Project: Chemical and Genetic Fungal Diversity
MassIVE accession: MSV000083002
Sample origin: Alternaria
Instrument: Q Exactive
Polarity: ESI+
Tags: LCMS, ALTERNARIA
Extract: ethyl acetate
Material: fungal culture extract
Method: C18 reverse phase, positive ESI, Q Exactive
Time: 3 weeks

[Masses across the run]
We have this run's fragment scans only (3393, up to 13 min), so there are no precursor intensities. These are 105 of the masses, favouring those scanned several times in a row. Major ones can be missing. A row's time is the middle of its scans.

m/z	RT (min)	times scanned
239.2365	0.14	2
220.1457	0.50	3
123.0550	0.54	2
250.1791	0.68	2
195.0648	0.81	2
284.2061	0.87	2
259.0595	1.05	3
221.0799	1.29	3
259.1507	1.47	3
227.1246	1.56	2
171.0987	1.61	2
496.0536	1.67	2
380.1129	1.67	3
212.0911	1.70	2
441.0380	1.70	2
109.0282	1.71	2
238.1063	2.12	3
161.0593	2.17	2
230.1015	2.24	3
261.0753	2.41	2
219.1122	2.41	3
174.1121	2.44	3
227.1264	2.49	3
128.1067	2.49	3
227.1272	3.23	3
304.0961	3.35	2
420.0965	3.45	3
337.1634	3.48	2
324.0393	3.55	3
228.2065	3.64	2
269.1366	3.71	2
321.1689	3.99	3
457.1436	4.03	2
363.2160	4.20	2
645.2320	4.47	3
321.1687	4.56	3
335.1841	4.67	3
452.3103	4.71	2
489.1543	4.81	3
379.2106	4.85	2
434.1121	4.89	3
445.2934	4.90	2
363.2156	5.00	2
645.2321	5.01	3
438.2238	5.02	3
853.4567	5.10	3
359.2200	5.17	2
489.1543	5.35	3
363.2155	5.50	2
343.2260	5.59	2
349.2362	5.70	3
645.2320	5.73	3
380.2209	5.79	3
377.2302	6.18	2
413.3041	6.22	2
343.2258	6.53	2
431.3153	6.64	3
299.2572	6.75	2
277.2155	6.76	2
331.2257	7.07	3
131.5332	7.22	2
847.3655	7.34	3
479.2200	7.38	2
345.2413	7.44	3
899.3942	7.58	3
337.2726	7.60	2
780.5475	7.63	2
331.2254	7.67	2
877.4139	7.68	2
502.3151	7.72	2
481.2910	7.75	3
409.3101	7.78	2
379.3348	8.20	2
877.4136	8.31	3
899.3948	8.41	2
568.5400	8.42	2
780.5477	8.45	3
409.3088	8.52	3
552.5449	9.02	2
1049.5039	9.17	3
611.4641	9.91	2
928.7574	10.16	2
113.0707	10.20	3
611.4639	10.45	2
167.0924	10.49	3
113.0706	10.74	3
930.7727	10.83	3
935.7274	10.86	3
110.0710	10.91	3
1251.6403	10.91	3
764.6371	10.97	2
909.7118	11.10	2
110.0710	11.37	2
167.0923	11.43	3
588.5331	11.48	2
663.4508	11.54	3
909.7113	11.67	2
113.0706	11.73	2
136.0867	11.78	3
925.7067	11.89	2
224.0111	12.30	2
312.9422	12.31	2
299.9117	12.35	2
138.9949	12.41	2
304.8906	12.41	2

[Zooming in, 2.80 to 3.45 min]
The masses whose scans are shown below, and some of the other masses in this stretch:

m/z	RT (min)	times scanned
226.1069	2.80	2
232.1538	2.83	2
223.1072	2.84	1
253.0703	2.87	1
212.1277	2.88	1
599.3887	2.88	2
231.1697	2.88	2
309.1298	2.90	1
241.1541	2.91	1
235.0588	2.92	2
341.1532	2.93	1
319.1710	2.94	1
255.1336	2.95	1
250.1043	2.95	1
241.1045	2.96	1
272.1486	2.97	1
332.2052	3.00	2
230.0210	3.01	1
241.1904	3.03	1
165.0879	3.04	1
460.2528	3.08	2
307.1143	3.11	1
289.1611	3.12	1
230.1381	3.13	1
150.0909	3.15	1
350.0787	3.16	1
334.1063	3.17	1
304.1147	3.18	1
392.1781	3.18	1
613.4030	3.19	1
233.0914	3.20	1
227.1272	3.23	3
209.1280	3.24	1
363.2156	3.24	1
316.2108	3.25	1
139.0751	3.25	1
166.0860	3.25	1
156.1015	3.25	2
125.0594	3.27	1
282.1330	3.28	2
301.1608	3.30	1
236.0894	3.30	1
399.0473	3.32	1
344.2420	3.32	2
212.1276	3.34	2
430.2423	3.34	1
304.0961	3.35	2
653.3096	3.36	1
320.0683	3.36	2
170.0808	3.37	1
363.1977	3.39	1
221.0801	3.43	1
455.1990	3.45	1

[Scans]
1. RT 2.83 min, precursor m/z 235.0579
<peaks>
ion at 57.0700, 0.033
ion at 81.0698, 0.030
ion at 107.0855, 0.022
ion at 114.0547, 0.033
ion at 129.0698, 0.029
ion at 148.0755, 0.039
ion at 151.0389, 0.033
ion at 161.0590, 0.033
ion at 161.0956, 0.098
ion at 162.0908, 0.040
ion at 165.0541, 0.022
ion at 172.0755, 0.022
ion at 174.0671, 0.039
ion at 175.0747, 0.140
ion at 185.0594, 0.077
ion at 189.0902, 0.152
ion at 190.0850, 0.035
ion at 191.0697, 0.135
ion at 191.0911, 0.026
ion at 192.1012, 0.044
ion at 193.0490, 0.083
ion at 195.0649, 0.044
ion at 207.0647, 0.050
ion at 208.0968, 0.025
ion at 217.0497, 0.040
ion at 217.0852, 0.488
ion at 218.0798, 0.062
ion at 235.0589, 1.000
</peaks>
Fragments with one fitting formula: 114.0547 C5H8NO2+, 81.0698 C6H9+, 57.0700 C4H9+.

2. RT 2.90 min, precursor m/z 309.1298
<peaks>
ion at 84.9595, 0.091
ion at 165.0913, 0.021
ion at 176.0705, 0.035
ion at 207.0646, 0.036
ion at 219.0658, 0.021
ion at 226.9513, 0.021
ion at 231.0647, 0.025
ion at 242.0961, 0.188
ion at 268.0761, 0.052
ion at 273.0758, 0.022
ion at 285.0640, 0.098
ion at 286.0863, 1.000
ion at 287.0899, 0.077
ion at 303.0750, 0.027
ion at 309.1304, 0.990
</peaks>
Tentative composition C14H22NaO6+. Another ion of the same compound would help confirm this. Much of the strong signal is not assigned to this ion.

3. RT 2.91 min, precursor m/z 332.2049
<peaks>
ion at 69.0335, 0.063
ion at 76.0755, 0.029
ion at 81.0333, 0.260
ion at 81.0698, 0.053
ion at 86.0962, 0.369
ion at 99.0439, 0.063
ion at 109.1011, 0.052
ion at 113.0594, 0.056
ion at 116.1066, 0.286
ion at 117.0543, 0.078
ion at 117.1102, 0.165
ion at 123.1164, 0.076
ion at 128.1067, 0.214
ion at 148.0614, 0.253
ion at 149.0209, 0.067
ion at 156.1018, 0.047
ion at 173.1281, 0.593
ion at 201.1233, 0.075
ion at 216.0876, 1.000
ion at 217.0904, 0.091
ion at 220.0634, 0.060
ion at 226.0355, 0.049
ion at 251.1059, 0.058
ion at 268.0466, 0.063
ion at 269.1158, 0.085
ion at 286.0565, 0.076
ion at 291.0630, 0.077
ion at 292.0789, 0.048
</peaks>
Tentative composition C16H30NO6+. A better scan would help confirm this.

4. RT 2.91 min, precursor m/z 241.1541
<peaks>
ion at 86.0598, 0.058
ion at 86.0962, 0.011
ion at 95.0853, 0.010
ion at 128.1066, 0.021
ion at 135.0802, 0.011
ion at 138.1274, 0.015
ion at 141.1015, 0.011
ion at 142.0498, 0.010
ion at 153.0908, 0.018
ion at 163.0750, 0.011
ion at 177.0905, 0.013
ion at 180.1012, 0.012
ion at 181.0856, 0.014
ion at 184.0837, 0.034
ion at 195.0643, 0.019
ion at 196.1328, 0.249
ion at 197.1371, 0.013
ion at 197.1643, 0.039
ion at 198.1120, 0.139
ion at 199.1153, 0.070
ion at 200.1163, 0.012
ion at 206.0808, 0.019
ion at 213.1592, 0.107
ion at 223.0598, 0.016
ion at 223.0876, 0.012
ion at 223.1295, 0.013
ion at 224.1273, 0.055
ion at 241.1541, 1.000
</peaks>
Tentative composition C12H21N2O3+.
Annotated peaks: 86.0598 C4H8NO+ | 86.0962 C5H12N+ | 95.0853 C7H11+ | 128.1066 C7H14NO+ | 135.0802 C9H11O+ | 138.1274 C9H16N+ | 141.1015 C7H13N2O+ | 142.0498 C6H8NO3+ (C6H13N lost) | 153.0908 C9H13O2+ (C3H8N2O lost) | 163.0750 C10H11O2+ | 177.0905 C11H13O2+ | 180.1012 C10H14NO2+ (C2H7NO lost) | 181.0856 C10H13O3+ (C2H8N2 lost) | 184.0837 C8H12N2O3+• | 196.1328 C11H18NO2+ (CH3NO lost) | 197.1643 C11H21N2O+ (CO2 lost) | 198.1120 C10H16NO3+ (C2H5N lost) | 213.1592 C11H21N2O2+ (CO lost) | 224.1273 C12H18NO3+ (NH3 lost) | 241.1541 C12H21N2O3+ precursor

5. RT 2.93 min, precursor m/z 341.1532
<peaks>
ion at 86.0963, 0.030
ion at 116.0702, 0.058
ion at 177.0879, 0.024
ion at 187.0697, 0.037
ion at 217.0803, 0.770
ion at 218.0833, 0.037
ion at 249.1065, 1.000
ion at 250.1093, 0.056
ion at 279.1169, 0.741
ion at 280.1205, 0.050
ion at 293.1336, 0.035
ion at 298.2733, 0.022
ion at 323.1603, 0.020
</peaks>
Likely formula C11H22N6O5 ([M+Na]+, ion C11H22N6NaO5+).
Chance of each structure for C11H22N6O5 [M+Na]+: 20% COCNc1nc(N(CO)COC)nc(N(CO)COC)n1 | 17% COCN(CO)c1nc(NCO)nc(N(COC)COC)n1 | 63% none of these
Annotated peaks: 116.0702 C5H10NO2+ | 217.0803 C6H11N5O4+• | 249.1065 C8H14N6NaO2+ (C3H8O3 lost) | 279.1169 C9H16N6NaO3+ (C2H6O2 lost)

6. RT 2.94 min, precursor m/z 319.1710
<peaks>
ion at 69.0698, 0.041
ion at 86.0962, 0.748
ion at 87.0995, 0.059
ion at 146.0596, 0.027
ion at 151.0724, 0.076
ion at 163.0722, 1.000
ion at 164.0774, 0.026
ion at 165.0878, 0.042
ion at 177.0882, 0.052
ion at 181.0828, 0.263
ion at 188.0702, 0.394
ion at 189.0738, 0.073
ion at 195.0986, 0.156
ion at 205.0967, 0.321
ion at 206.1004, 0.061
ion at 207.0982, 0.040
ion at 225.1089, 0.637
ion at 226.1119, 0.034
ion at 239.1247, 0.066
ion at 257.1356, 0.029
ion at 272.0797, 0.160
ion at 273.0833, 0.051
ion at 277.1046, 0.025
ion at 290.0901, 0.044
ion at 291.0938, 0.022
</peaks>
Appears at about the same time as scan 5, and together they fit one molecule, C11H22N6O5, as [M+Na]+ there and [M+H]+ here. [M+H]+ of C11H22N6O5; a weak lead is COCN(CO)c1nc(NCO)nc(N(COC)COC)n1 or something close to it.
Chance of each structure for C11H22N6O5 [M+H]+: 29% COCN(CO)c1nc(NCO)nc(N(COC)COC)n1 | 24% COCNc1nc(N(CO)COC)nc(N(CO)COC)n1 | 47% none of these
Annotated peaks: 69.0698 C5H9+ | 86.0962 C5H12N+ | 163.0722 C6H7N6+ | 165.0878 C6H9N6+ | 225.1089 C8H13N6O2+ | 239.1247 C9H15N6O2+

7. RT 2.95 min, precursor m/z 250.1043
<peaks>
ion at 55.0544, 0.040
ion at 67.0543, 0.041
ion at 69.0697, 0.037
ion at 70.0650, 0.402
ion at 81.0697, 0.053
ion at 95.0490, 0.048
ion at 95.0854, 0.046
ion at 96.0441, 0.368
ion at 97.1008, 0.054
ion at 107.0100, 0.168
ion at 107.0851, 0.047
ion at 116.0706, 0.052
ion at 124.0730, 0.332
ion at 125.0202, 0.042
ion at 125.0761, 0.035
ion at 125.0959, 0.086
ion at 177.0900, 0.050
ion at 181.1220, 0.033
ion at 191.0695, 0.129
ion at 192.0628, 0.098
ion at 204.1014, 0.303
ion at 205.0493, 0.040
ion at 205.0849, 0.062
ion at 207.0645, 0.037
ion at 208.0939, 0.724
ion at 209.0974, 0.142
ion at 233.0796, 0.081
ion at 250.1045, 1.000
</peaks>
Likely formula C11H17NO4 ([M+Na]+, ion C11H17NNaO4+).
Annotated peaks: 55.0544 C4H7+ | 67.0543 C5H7+ | 69.0697 C5H9+ | 70.0650 C4H8N+ | 81.0697 C6H9+ | 95.0490 C6H7O+ | 95.0854 C7H11+ | 96.0441 C5H6NO+ | 97.1008 C7H13+ | 107.0100 C4H4NaO2+ | 107.0851 C8H11+ | 116.0706 C5H10NO2+ | 124.0730 C5H11NNaO+ | 125.0202 C4H6NaO3+ | 125.0959 C8H13O+ | 177.0900 C11H13O2+ | 181.1220 C11H17O2+ (NNaO2 lost) | 191.0695 C11H11O3+ | 192.0628 C8H11NNaO3+ (C3H6O lost) | 208.0939 C9H15NNaO3+ (C2H2O lost) | 250.1045 C11H17NNaO4+ precursor

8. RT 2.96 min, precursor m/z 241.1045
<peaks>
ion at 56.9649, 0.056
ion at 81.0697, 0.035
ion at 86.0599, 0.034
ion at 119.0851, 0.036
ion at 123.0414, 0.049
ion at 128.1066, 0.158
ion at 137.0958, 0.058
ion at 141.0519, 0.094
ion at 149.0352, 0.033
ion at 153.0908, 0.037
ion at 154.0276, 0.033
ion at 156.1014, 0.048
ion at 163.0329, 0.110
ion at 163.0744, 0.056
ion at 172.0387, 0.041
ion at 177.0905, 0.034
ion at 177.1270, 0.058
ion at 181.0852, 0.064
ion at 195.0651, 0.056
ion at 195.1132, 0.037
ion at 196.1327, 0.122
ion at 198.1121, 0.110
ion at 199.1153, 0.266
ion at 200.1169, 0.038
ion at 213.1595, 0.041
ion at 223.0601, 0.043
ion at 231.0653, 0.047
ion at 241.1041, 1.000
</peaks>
Fragments with one fitting formula: 86.0599 C4H8NO+, 81.0697 C6H9+.

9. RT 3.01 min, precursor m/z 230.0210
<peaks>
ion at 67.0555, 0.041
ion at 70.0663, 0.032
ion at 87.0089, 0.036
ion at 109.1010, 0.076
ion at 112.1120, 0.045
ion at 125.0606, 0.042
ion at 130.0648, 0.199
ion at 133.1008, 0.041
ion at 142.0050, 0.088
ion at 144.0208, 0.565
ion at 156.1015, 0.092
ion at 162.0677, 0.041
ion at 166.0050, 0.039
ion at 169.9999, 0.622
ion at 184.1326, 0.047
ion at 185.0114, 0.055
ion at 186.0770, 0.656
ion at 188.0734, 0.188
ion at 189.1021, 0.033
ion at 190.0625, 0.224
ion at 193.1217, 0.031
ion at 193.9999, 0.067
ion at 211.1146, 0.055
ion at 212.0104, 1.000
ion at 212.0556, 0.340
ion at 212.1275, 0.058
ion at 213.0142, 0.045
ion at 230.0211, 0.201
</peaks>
Likely formula C9H8ClNO4 ([M+H]+, ion C9H9ClNO4+).
Chance of each structure for C9H8ClNO4 [M+H]+: 22% 3-(5-chloro-2-hydroxyanilino)-3-oxopropanoic acid, O=C(O)CC(=O)Nc1cc(Cl)ccc1O | 78% none of these
Annotated peaks: 142.0050 C6H5ClNO+ (C3H4O3 lost) | 144.0208 C6H7ClNO+ (C3H2O3 lost) | 169.9999 C7H5ClNO2+ (C2H4O2 lost) | 193.9999 C9H5ClNO2+ (2 H2O lost) | 212.0104 C9H7ClNO3+ (H2O lost) | 230.0211 C9H9ClNO4+ precursor

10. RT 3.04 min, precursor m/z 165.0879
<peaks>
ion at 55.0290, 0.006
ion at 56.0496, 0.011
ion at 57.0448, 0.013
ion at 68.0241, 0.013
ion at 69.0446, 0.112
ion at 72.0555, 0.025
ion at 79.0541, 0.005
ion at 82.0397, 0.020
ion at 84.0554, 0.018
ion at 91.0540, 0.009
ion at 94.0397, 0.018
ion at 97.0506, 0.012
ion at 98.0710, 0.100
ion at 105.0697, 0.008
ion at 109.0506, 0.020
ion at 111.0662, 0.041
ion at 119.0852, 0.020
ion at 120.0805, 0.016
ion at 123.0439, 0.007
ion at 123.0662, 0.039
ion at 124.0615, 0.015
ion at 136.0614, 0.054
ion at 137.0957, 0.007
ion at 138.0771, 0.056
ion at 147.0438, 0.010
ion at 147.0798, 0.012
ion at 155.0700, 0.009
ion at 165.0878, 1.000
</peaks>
The ion is C6H9N6+.
Annotated peaks: 55.0290 C2H3N2+ | 56.0496 C3H6N+ | 57.0448 C2H5N2+ | 69.0446 C3H5N2+ (C3H4N4 lost) | 82.0397 C3H4N3+ (C3H5N3 lost) | 84.0554 C3H6N3+ (C3H3N3 lost) | 94.0397 C4H4N3+ (C2H5N3 lost) | 98.0710 C4H8N3+ (C2HN3 lost) | 109.0506 C4H5N4+ (C2H4N2 lost) | 111.0662 C4H7N4+ (C2H2N2 lost) | 123.0662 C5H7N4+ (CH2N2 lost) | 136.0614 C5H6N5+ (CH3N lost) | 138.0771 C5H8N5+ (HCN lost) | 165.0878 C6H9N6+ precursor

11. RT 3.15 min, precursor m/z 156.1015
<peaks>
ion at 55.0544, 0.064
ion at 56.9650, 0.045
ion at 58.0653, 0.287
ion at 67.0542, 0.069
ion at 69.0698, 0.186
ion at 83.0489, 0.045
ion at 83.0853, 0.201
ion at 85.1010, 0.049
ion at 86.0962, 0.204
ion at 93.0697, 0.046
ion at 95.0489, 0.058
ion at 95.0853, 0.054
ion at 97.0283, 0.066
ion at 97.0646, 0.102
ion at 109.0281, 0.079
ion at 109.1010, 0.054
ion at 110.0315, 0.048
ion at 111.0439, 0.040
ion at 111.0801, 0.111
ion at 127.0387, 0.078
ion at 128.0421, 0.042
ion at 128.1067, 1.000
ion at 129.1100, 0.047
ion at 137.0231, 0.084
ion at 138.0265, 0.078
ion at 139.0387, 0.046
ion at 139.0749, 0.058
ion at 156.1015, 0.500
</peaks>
Level 3: C8H13NO2 | [M+H]+ | Bemegride or isomer | CCC1(C)CC(=O)NC(=O)C1.
Annotated peaks: 55.0544 C4H7+ | 67.0542 C5H7+ (C3H7NO2 lost) | 69.0698 C5H9+ (C3H5NO2 lost) | 83.0853 C6H11+ (C2H3NO2 lost) | 85.1010 C6H13+ (C2HNO2 lost) | 86.0962 C5H12N+ (C3H2O2 lost) | 93.0697 C7H9+ (CH5NO2 lost) | 97.0646 C6H9O+ (C2H5NO lost) | 111.0801 C7H11O+ (CH3NO lost) | 128.1067 C7H14NO+ (CO lost) | 139.0749 C8H11O2+ (NH3 lost) | 156.1015 C8H14NO2+ precursor

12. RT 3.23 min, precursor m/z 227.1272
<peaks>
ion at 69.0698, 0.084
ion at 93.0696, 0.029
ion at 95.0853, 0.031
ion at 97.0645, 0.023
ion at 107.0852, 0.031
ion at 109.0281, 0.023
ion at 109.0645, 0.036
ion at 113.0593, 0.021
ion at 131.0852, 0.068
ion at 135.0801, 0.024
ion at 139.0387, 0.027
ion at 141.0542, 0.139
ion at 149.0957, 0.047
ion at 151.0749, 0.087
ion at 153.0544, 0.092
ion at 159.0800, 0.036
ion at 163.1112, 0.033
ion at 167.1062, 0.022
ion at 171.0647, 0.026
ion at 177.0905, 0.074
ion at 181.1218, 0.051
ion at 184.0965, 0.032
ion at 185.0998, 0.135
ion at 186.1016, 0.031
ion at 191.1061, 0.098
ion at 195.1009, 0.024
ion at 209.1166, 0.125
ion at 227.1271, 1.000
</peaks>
Likely formula C12H18O4 ([M+H]+, ion C12H19O4+).
Annotated peaks: 69.0698 C5H9+ | 93.0696 C7H9+ | 95.0853 C7H11+ | 97.0645 C6H9O+ | 107.0852 C8H11+ | 109.0281 C6H5O2+ | 109.0645 C7H9O+ | 113.0593 C6H9O2+ | 131.0852 C10H11+ | 135.0801 C9H11O+ (C3H8O3 lost) | 139.0387 C7H7O3+ (C5H12O lost) | 141.0542 C7H9O3+ (C5H10O lost) | 149.0957 C10H13O+ (C2H6O3 lost) | 151.0749 C9H11O2+ (C3H8O2 lost) | 153.0544 C8H9O3+ (C4H10O lost) | 159.0800 C11H11O+ | 163.1112 C11H15O+ (CH2O2 + H2O lost) | 167.1062 C10H15O2+ (C2H4O2 lost) | 171.0647 C8H11O4+ (C4H8 lost) | 177.0905 C11H13O2+ | 181.1218 C11H17O2+ (CH2O2 lost) | 191.1061 C12H15O2+ (2 H2O lost) | 195.1009 C11H15O3+ (CH4O lost) | 209.1166 C12H17O3+ (H2O lost) | 227.1271 C12H19O4+ precursor

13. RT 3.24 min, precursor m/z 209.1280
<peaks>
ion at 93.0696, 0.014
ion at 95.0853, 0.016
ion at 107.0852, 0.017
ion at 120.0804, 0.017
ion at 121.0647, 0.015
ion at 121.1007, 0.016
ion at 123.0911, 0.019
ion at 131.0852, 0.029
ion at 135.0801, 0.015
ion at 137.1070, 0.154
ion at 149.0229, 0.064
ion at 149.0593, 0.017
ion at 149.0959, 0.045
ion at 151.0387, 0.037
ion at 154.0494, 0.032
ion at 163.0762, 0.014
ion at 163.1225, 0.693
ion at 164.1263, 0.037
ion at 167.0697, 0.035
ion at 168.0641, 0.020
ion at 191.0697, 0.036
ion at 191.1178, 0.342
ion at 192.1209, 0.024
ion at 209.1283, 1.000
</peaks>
The ion is C11H17N2O2+.
Annotated peaks: 131.0852 C10H11+ (CH6N2O2 lost) | 137.1070 C8H13N2+ (C3H4O2 lost) | 149.0959 C10H13O+ (CH4N2O lost) | 163.1225 C10H15N2+ (CH2O2 lost) | 191.1178 C11H15N2O+ (H2O lost) | 209.1283 C11H17N2O2+ precursor

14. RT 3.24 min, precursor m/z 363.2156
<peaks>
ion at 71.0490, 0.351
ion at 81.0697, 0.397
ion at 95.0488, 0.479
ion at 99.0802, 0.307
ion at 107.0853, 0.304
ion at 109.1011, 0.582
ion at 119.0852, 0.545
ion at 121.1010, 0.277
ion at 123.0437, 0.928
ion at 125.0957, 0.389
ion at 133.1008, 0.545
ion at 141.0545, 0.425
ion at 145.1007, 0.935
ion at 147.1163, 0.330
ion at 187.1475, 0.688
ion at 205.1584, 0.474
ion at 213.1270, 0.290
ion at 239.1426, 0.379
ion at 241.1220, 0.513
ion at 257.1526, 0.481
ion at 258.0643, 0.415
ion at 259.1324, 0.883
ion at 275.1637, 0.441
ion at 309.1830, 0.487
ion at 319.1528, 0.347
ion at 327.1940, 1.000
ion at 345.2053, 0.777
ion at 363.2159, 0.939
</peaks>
Likely formula C21H30O5 ([M+H]+, ion C21H31O5+).
Annotated peaks: 71.0490 C4H7O+ | 81.0697 C6H9+ | 95.0488 C6H7O+ | 99.0802 C6H11O+ | 107.0853 C8H11+ | 109.1011 C8H13+ | 119.0852 C9H11+ | 121.1010 C9H13+ | 123.0437 C7H7O2+ | 125.0957 C8H13O+ | 133.1008 C10H13+ | 141.0545 C7H9O3+ | 145.1007 C11H13+ | 147.1163 C11H15+ | 187.1475 C14H19+ | 205.1584 C14H21O+ | 213.1270 C15H17O+ | 257.1526 C17H21O2+ | 259.1324 C16H19O3+ | 275.1637 C17H23O3+ (C4H8O2 lost) | 319.1528 C18H23O5+ (C3H8 lost) | 327.1940 C21H27O3+ (2 H2O lost) | 345.2053 C21H29O4+ (H2O lost) | 363.2159 C21H31O5+ precursor

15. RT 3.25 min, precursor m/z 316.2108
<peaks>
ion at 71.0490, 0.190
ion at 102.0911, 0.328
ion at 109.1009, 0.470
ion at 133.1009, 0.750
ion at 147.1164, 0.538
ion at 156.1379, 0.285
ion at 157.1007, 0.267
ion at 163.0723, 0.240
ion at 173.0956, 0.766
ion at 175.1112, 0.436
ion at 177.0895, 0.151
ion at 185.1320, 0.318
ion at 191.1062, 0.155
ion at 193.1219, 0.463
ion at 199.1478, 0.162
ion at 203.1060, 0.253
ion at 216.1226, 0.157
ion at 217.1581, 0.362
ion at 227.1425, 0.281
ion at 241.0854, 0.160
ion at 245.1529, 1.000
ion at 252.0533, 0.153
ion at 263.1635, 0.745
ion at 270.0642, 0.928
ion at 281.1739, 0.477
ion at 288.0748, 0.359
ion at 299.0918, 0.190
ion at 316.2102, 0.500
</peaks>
The ion is C16H30NO5+.
Annotated peaks: 71.0490 C4H7O+ | 109.1009 C8H13+ | 133.1009 C10H13+ | 147.1164 C11H15+ | 156.1379 C9H18NO+ | 157.1007 C12H13+ | 173.0956 C12H13O+ | 185.1320 C14H17+ | 199.1478 C15H19+ | 203.1060 C13H15O2+ | 216.1226 C10H18NO4+ | 217.1581 C15H21O+ | 227.1425 C16H19O+ | 245.1529 C16H21O2+ | 263.1635 C16H23O3+ (2 H2O + NH3 lost) | 281.1739 C16H25O4+ (H2O + NH3 lost) | 316.2102 C16H30NO5+ precursor

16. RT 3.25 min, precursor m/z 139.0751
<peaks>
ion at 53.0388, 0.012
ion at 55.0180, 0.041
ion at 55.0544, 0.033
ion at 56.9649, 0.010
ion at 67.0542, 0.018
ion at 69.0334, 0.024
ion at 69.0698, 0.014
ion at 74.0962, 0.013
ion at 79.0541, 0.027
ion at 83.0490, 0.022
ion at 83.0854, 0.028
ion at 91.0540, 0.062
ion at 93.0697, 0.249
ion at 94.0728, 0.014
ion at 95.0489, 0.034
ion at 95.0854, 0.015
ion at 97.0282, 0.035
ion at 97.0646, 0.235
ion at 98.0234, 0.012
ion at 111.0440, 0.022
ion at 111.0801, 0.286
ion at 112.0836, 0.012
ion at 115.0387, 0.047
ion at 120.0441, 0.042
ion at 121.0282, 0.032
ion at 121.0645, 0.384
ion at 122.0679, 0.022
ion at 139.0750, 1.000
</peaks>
Elutes with scan 11, and together they fit one molecule, C8H13NO2, as [M+H]+ there and [M+H-NH3]+ here. So this ion is probably C8H11O2+.
Annotated peaks: 55.0180 C3H3O+ (C5H8O lost) | 55.0544 C4H7+ (C4H4O2 lost) | 67.0542 C5H7+ (C3H4O2 lost) | 69.0334 C4H5O+ (C4H6O lost) | 79.0541 C6H7+ (C2H4O2 lost) | 83.0490 C5H7O+ (C3H4O lost) | 83.0854 C6H11+ (C2O2 lost) | 91.0540 C7H7+ (CH4O2 lost) | 93.0697 C7H9+ (CH2O2 lost) | 95.0489 C6H7O+ (C2H4O lost) | 97.0282 C5H5O2+ (C3H6 lost) | 97.0646 C6H9O+ (C2H2O lost) | 111.0440 C6H7O2+ (C2H4 lost) | 111.0801 C7H11O+ (CO lost) | 121.0645 C8H9O+ (H2O lost) | 139.0750 C8H11O2+ precursor

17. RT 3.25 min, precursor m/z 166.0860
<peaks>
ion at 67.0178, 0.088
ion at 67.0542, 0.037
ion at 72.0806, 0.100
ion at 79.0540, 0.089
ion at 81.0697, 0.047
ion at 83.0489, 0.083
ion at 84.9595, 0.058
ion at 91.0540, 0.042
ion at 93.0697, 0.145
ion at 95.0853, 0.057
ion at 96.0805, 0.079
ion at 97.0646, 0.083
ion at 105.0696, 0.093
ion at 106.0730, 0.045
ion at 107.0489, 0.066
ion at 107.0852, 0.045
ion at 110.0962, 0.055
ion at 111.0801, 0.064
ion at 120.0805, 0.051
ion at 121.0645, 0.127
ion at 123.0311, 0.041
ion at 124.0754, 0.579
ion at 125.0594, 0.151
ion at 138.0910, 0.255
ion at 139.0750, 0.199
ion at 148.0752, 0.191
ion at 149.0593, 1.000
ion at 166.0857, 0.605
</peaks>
The ion is C9H12NO2+.
Annotated peaks: 67.0178 C4H3O+ (C5H9NO lost) | 79.0540 C6H7+ (C3H5NO2 lost) | 81.0697 C6H9+ (C3H3NO2 lost) | 83.0489 C5H7O+ (C4H5NO lost) | 91.0540 C7H7+ (C2H5NO2 lost) | 93.0697 C7H9+ (C2H3NO2 lost) | 95.0853 C7H11+ (C2HNO2 lost) | 96.0805 C6H10N+ (C3H2O2 lost) | 97.0646 C6H9O+ (C3H3NO lost) | 105.0696 C8H9+ (CH3NO2 lost) | 107.0489 C7H7O+ (C2H5NO lost) | 107.0852 C8H11+ (CHNO2 lost) | 110.0962 C7H12N+ (C2O2 lost) | 111.0801 C7H11O+ (C2HNO lost) | 120.0805 C8H10N+ (CH2O2 lost) | 121.0645 C8H9O+ (CH3NO lost) | 124.0754 C7H10NO+ (C2H2O lost) | 125.0594 C7H9O2+ (C2H3N lost) | 138.0910 C8H12NO+ (CO lost) | 139.0750 C8H11O2+ (HCN lost) | 148.0752 C9H10NO+ (H2O lost) | 149.0593 C9H9O2+ (NH3 lost) | 166.0857 C9H12NO2+ precursor

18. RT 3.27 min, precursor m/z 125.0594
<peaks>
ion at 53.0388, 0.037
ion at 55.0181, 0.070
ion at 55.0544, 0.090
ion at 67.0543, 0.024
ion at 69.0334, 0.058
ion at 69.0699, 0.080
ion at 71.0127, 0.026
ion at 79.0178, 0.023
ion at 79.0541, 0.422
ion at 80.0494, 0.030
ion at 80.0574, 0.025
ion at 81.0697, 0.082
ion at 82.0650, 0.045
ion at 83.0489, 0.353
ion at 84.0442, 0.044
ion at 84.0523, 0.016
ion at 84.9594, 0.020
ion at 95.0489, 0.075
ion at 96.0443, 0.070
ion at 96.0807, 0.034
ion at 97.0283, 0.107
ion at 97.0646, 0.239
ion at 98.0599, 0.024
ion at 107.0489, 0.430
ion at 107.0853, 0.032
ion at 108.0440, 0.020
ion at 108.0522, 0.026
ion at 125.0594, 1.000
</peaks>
The ion is C7H9O2+.
Annotated peaks: 53.0388 C4H5+ (C3H4O2 lost) | 55.0181 C3H3O+ (C4H6O lost) | 55.0544 C4H7+ (C3H2O2 lost) | 67.0543 C5H7+ (C2H2O2 lost) | 69.0334 C4H5O+ (C3H4O lost) | 69.0699 C5H9+ (C2O2 lost) | 71.0127 C3H3O2+ (C4H6 lost) | 79.0178 C5H3O+ (C2H6O lost) | 79.0541 C6H7+ (CH2O2 lost) | 81.0697 C6H9+ (CO2 lost) | 83.0489 C5H7O+ (C2H2O lost) | 95.0489 C6H7O+ (CH2O lost) | 97.0283 C5H5O2+ (C2H4 lost) | 97.0646 C6H9O+ (CO lost) | 107.0489 C7H7O+ (H2O lost) | 125.0594 C7H9O2+ precursor

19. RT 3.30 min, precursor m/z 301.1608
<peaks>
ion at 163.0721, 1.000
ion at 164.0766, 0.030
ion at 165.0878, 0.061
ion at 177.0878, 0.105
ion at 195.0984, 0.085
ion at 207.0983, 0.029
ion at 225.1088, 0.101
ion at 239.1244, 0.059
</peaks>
Likely formula C11H20N6O4 ([M+H]+, ion C11H21N6O4+).
Chance of each structure: 18% COCNc1nc(N(CO)COC)nc(N(CO)COC)n1 as [M+H-H2O]+ | 7% COCNc1nc(NC(C)=O)nc(N(COC)COC)n1 as [M+H]+ | 6% COCN(CO)c1nc(NCO)nc(N(COC)COC)n1 as [M+H-H2O]+ | 4% COCNc1nc(N(C)COC)nc(N(C=O)COC)n1 as [M+H]+ | 65% none of these
Annotated peaks: 163.0721 C6H7N6+ | 165.0878 C6H9N6+ | 195.0984 C7H11N6O+ | 225.1088 C8H13N6O2+ (C3H8O2 lost) | 239.1244 C9H15N6O2+ (C2H6O2 lost)

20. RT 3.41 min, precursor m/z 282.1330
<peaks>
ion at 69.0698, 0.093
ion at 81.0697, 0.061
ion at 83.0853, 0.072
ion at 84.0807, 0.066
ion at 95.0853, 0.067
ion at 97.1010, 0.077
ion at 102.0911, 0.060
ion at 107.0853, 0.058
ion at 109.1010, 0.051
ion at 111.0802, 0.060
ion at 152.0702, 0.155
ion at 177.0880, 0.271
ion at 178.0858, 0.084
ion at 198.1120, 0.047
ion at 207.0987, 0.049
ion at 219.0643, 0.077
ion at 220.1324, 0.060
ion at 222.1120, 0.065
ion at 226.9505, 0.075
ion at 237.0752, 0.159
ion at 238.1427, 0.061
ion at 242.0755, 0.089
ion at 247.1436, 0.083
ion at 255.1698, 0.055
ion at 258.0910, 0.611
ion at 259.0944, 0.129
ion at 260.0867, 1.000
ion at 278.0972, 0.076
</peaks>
Likely formula C14H19NO5 ([M+H]+, ion C14H20NO5+). Much of the strong signal is not assigned to this ion.

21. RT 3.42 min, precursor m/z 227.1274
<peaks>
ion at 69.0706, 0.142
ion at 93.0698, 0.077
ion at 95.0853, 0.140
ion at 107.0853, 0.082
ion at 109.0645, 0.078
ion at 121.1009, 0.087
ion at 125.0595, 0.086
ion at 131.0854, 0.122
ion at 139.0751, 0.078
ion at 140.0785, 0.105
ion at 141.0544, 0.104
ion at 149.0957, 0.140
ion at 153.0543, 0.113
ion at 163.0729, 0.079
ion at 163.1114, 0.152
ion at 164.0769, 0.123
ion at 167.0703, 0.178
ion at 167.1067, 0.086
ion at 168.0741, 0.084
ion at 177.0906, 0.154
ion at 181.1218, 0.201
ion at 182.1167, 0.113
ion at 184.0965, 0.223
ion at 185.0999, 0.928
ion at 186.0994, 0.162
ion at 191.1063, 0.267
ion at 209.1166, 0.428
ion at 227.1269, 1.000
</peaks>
Likely formula C12H18O4 ([M+H]+, ion C12H19O4+).
Annotated peaks: 69.0706 C5H9+ | 93.0698 C7H9+ | 95.0853 C7H11+ | 107.0853 C8H11+ | 109.0645 C7H9O+ | 121.1009 C9H13+ | 125.0595 C7H9O2+ | 131.0854 C10H11+ | 139.0751 C8H11O2+ (C4H8O2 lost) | 141.0544 C7H9O3+ (C5H10O lost) | 149.0957 C10H13O+ (C2H6O3 lost) | 153.0543 C8H9O3+ (C4H10O lost) | 163.1114 C11H15O+ (CH2O2 + H2O lost) | 167.0703 C9H11O3+ (C3H8O lost) | 167.1067 C10H15O2+ (C2H4O2 lost) | 177.0906 C11H13O2+ | 181.1218 C11H17O2+ (CH2O2 lost) | 191.1063 C12H15O2+ (2 H2O lost) | 209.1166 C12H17O3+ (H2O lost) | 227.1269 C12H19O4+ precursor

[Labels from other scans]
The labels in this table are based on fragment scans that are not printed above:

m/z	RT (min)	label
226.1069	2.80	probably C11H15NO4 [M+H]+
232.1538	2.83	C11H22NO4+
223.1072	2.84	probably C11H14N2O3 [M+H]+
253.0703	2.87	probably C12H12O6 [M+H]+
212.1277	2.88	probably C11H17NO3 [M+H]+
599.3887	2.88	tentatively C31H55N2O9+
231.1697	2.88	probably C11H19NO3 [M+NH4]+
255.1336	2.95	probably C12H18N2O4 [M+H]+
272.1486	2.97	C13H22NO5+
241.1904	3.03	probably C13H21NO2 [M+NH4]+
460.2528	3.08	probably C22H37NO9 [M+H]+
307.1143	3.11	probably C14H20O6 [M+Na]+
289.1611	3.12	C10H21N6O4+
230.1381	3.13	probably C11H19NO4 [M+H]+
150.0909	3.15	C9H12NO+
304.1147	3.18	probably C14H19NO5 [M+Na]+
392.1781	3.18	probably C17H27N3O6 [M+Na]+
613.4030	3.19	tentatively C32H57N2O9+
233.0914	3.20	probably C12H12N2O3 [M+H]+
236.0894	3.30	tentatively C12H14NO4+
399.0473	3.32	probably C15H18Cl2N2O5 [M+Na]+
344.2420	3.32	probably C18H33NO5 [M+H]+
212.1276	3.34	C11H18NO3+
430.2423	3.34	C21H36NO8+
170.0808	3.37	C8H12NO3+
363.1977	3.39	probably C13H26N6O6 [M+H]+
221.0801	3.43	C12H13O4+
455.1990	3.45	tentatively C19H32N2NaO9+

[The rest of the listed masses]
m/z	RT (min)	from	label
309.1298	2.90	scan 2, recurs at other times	tentatively C14H22NaO6+ (the spectrum may be mixed) (perhaps background, or a peak's tail)
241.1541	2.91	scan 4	tentatively C12H21N2O3+
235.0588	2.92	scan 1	unassigned
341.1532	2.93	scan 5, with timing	probably [M+Na]+ of the molecule that gives 319.1710 (tentatively COCN(CO)c1nc(NCO)nc(N(COC)COC)n1 or an isomer), usually a lab contaminant
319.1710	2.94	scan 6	tentatively COCN(CO)c1nc(NCO)nc(N(COC)COC)n1 or an isomer, C11H22N6O5 [M+H]+, usually a lab contaminant
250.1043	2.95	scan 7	probably C11H17NO4 [M+Na]+
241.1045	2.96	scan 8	unassigned
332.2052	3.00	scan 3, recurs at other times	tentatively C16H30NO6+ (perhaps background, or a peak's tail)
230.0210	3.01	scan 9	probably C9H8ClNO4 [M+H]+
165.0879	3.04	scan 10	C6H9N6+
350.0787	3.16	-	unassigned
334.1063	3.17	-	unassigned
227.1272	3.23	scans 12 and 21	probably C12H18O4 [M+H]+
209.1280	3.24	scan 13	C11H17N2O2+
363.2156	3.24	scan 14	probably C21H30O5 [M+H]+
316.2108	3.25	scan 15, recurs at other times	C16H30NO5+ (perhaps background, or a peak's tail)
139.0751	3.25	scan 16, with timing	probably [M+H-NH3]+ of the molecule that gives 156.1015 (tentatively Bemegride or an isomer)
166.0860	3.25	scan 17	C9H12NO2+
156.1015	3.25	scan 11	tentatively Bemegride or an isomer, C8H13NO2 [M+H]+
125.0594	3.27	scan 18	C7H9O2+
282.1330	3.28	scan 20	probably C14H19NO5 [M+H]+ (the spectrum may be mixed)
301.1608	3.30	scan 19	probably C11H20N6O4 [M+H]+
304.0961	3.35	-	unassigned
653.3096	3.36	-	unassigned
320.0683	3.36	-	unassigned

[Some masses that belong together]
- At 2.94 min, 2 masses probably come from one molecule, tentatively COCN(CO)c1nc(NCO)nc(N(COC)COC)n1 or an isomer (C11H22N6O5), usually a lab contaminant: 319.1710 [M+H]+ and 341.1532 [M+Na]+.
- At 3.25 min, 2 masses probably come from one molecule, tentatively Bemegride or an isomer (C8H13NO2): 156.1015 [M+H]+ and 139.0751 [M+H-NH3]+.